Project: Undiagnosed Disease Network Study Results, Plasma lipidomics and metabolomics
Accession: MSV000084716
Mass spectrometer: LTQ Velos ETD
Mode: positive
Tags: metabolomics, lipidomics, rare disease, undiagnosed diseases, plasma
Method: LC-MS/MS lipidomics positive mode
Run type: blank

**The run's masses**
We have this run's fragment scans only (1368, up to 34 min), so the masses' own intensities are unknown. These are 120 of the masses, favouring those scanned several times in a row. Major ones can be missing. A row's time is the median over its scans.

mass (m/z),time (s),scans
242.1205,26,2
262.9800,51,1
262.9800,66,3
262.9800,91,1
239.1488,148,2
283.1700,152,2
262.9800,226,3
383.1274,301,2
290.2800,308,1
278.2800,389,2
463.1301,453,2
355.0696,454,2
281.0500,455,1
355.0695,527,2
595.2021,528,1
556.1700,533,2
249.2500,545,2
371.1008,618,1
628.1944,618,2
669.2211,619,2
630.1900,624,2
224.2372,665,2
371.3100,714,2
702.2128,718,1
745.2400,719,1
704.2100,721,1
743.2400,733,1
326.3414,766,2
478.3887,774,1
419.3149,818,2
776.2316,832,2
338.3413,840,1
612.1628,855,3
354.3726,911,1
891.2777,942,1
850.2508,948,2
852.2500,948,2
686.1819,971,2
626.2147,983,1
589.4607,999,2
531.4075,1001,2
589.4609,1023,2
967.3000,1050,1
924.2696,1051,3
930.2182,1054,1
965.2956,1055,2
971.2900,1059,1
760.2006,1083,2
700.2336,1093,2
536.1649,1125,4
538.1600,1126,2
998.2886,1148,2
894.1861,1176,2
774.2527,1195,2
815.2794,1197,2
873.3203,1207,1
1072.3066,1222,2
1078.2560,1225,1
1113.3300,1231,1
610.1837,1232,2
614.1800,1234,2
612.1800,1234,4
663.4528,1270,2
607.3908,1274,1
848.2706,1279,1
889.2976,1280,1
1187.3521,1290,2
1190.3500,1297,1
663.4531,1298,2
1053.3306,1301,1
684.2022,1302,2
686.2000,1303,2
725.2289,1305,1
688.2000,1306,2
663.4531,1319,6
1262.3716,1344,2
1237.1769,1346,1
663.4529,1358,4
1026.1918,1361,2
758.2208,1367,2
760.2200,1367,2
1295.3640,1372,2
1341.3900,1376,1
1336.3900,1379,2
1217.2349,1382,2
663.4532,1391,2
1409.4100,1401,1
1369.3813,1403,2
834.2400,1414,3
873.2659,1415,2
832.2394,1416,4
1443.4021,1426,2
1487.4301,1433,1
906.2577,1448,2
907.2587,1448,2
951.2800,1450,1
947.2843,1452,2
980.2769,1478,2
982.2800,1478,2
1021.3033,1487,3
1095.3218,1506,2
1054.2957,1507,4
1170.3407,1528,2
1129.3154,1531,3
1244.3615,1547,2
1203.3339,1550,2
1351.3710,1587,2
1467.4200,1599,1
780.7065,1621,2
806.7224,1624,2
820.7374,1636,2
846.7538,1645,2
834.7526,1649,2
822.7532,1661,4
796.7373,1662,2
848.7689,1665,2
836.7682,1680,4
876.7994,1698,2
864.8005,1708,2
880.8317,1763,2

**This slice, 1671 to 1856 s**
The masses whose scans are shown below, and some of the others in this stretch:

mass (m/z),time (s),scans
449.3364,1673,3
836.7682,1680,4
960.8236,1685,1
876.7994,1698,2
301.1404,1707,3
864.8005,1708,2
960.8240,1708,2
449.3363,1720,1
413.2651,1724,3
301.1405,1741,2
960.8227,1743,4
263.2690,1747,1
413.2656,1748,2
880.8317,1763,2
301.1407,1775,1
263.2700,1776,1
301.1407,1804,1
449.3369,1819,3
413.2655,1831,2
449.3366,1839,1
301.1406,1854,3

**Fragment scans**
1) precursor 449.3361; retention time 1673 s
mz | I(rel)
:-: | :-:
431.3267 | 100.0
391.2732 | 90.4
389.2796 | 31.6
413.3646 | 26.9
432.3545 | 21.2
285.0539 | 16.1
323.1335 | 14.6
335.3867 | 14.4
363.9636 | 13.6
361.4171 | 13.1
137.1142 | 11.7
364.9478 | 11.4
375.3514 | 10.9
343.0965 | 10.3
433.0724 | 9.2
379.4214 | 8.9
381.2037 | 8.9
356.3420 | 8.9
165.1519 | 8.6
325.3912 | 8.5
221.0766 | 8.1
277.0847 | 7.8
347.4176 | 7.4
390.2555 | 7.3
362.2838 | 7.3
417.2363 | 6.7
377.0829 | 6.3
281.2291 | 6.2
Ion formula probably C26H45N2O4+. Estimated probability 0.61.
Peak assignments:
- m/z 431.3267 C26H43N2O3+ loss of H2O
- m/z 391.2732 C23H37NO4+•
- m/z 389.2796 C23H37N2O3+ loss of C3H8O
- m/z 375.3514 C25H45NO+•

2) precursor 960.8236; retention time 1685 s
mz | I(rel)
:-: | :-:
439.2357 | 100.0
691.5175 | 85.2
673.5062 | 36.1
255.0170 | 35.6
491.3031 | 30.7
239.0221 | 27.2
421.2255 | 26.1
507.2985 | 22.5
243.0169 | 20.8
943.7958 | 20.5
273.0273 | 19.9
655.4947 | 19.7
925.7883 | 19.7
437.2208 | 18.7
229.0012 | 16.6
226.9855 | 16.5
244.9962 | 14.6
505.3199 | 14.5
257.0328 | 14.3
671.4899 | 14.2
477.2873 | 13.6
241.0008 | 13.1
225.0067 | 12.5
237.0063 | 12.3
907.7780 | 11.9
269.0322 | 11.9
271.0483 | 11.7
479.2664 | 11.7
Losses from the precursor: NH3 to 943.7958, H2O + NH3 to 925.7883.

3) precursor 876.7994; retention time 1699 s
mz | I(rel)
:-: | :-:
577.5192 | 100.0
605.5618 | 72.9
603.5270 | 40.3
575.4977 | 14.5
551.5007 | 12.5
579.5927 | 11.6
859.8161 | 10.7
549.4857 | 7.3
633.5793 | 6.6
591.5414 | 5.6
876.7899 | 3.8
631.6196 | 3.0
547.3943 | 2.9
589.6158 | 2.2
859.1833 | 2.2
Ion formula C55H106NO6+; adduct and structure open. A better scan would help confirm this.

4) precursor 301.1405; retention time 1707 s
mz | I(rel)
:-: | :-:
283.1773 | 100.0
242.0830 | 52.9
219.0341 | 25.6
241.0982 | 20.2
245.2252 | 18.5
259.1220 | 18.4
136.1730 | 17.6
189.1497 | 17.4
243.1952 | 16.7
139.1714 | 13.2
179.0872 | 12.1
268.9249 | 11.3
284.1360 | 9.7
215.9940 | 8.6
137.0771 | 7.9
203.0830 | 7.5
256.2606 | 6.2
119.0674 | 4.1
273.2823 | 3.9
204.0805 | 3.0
Ion formula probably C16H22NaO4+. A better scan would help confirm this. Much of the strong signal is not assigned to this ion.

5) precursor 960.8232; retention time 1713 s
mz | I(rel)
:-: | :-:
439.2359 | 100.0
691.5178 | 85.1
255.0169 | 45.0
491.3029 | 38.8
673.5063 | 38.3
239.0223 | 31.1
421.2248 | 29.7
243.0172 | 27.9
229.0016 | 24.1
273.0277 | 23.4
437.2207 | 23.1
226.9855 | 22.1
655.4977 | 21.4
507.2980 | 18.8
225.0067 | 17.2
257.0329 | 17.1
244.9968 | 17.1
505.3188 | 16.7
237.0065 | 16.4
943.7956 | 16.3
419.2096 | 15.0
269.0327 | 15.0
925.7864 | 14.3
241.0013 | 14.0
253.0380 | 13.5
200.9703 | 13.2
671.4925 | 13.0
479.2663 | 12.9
Ion formula probably C57H111NNaO8+. This ion alone may not settle the call.

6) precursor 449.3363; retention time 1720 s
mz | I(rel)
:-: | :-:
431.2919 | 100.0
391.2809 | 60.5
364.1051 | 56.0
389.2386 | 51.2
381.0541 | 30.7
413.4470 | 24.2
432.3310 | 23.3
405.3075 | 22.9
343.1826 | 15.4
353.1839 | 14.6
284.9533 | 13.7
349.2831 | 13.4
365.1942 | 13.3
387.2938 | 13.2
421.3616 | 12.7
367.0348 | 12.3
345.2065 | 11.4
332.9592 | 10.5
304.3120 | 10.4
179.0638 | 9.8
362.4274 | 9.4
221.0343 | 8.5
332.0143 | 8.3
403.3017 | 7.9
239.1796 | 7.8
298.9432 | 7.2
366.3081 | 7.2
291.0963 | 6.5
Ion formula probably C26H45N2O4+. A better scan would help confirm this. Much of the strong signal is not assigned to this ion.

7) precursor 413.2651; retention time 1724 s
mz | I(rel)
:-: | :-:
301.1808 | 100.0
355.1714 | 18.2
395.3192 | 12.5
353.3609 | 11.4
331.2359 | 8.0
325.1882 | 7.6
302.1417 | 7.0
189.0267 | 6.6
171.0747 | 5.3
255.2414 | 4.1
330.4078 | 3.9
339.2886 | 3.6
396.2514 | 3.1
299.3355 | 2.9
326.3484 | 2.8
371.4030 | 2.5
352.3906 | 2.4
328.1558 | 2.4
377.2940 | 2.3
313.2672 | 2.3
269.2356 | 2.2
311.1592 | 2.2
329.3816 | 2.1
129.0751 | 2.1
Ion formula probably C24H38NaO4+. Estimated probability 0.68. Likely class: Phenol esters.
Peak assignments:
- m/z 301.1808 C19H25O3+

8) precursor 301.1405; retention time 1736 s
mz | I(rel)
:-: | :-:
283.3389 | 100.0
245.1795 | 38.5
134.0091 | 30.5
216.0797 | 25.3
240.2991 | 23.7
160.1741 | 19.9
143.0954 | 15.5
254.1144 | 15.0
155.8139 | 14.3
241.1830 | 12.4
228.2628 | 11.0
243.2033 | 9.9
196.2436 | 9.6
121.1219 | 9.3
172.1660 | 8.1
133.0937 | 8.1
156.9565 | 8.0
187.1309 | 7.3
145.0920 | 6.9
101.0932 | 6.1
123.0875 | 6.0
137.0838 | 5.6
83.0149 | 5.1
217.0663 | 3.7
Ion formula C16H22NaO4+; adduct and structure open. A better scan would help confirm this. Much of the strong signal is not assigned to this ion.

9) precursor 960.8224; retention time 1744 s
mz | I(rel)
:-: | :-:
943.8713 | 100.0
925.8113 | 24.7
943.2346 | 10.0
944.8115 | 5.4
Ion formula probably C57H111NNaO8+. This ion alone may not settle the call. Much of the strong signal is not assigned to this ion.

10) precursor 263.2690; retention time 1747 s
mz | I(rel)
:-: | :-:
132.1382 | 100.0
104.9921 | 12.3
Ion formula probably C14H35N2O2+. Estimated probability 0.74.
Peak assignments:
- m/z 132.1382 C7H18NO+

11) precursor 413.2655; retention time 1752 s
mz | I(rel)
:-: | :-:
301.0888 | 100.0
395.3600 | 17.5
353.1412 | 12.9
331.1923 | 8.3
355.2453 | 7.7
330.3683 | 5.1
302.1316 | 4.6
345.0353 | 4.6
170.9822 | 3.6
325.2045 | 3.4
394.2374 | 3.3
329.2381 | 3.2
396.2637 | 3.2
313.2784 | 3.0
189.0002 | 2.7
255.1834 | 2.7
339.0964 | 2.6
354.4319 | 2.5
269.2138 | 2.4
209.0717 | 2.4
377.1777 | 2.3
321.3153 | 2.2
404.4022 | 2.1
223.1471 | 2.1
Ion formula probably C24H38NaO4+. A better scan would help confirm this. Much of the strong signal is not assigned to this ion.

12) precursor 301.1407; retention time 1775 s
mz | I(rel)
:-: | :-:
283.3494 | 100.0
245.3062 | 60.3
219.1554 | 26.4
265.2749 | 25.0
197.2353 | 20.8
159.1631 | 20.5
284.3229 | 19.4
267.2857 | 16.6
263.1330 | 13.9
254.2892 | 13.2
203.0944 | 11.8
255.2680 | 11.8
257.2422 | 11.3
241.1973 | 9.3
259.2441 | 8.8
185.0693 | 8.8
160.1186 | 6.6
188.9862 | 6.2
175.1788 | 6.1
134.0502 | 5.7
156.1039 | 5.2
Ion formula probably C16H22NaO4+. A better scan would help confirm this. Much of the strong signal is not assigned to this ion.

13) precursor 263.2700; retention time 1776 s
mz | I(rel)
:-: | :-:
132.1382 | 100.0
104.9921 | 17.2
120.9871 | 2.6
Ion formula probably C14H35N2O2+. Estimated probability 0.74.
Peak assignments:
- m/z 132.1382 C7H18NO+

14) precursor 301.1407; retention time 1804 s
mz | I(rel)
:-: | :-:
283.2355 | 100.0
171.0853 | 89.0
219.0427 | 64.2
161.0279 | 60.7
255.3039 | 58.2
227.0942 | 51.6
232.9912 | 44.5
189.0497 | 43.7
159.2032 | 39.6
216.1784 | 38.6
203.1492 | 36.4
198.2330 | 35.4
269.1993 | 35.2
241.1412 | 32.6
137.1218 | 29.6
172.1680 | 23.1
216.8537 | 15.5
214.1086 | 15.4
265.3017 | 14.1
Ion formula probably C16H22NaO4+. A better scan would help confirm this. Much of the strong signal is not assigned to this ion.

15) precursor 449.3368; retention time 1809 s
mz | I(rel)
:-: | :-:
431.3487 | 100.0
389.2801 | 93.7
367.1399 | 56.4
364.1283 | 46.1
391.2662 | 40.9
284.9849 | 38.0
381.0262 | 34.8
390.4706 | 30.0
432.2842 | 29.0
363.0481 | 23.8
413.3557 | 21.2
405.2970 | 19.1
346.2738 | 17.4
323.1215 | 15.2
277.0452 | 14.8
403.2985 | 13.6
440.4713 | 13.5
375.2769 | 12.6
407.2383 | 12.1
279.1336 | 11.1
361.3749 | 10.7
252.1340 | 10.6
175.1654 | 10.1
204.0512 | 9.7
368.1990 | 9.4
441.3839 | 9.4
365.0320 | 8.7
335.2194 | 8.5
Ion formula probably C26H45N2O4+. Much of the strong signal is not assigned to this ion.

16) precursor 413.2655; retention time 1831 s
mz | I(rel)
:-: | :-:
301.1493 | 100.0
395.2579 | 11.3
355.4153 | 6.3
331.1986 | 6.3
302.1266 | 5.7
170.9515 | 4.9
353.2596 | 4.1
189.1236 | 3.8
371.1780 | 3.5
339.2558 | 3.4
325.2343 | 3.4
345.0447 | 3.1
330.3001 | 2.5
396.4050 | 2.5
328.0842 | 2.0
Ion formula probably C24H38NaO4+. A better scan would help confirm this. Much of the strong signal is not assigned to this ion.

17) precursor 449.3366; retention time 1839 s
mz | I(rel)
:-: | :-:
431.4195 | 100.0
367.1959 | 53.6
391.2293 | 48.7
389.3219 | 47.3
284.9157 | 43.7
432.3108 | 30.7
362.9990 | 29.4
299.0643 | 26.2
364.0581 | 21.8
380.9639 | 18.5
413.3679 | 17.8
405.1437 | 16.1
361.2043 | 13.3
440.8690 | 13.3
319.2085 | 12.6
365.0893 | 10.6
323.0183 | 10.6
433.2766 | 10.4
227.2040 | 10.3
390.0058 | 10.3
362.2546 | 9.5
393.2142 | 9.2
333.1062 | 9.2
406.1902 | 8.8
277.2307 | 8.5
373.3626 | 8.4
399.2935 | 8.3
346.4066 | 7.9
Ion formula probably C26H45N2O4+. Much of the strong signal is not assigned to this ion.

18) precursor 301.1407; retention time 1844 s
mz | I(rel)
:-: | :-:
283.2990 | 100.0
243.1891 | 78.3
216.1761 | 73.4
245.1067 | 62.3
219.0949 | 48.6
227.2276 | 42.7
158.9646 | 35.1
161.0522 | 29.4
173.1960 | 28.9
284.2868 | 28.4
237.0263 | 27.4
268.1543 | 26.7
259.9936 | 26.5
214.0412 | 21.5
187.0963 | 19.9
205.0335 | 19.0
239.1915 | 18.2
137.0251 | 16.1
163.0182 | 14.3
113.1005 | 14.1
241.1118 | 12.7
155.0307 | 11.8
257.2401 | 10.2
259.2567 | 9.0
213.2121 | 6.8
Ion formula probably C16H22NaO4+. A better scan would help confirm this. Much of the strong signal is not assigned to this ion.

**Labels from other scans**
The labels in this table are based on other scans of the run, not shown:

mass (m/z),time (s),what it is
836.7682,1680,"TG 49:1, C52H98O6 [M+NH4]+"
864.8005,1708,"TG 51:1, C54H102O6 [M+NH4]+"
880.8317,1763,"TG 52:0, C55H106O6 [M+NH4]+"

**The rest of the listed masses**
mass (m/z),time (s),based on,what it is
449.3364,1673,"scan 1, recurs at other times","tentatively C26H45N2O4+ (perhaps background, or a peak's tail)"
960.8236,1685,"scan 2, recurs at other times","unknown (perhaps background, or a peak's tail)"
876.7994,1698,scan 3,probably C55H106NO6+
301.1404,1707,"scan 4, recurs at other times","tentatively C16H22NaO4+ (the spectrum may be mixed) (perhaps background, or a peak's tail)"
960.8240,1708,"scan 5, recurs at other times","tentatively C57H111NNaO8+ (perhaps background, or a peak's tail)"
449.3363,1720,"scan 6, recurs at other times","tentatively C26H45N2O4+ (the spectrum may be mixed) (perhaps background, or a peak's tail)"
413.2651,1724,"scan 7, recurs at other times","tentatively C24H38NaO4+ (perhaps background, or a peak's tail)"
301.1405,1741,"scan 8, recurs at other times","probably C16H22NaO4+ (the spectrum may be mixed) (perhaps background, or a peak's tail)"
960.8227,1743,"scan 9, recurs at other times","tentatively C57H111NNaO8+ (the spectrum may be mixed) (perhaps background, or a peak's tail)"
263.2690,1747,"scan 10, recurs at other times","tentatively C14H35N2O2+ (perhaps background, or a peak's tail)"
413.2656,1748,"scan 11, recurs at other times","tentatively C24H38NaO4+ (the spectrum may be mixed) (perhaps background, or a peak's tail)"
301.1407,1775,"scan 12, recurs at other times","tentatively C16H22NaO4+ (the spectrum may be mixed) (perhaps background, or a peak's tail)"
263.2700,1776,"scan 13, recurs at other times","tentatively C14H35N2O2+ (perhaps background, or a peak's tail)"
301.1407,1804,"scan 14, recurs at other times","tentatively C16H22NaO4+ (the spectrum may be mixed) (perhaps background, or a peak's tail)"
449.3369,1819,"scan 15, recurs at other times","tentatively C26H45N2O4+ (the spectrum may be mixed) (perhaps background, or a peak's tail)"
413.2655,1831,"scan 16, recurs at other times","tentatively C24H38NaO4+ (the spectrum may be mixed) (perhaps background, or a peak's tail)"
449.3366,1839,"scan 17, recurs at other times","tentatively C26H45N2O4+ (the spectrum may be mixed) (perhaps background, or a peak's tail)"
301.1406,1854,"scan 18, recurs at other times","tentatively C16H22NaO4+ (the spectrum may be mixed) (perhaps background, or a peak's tail)"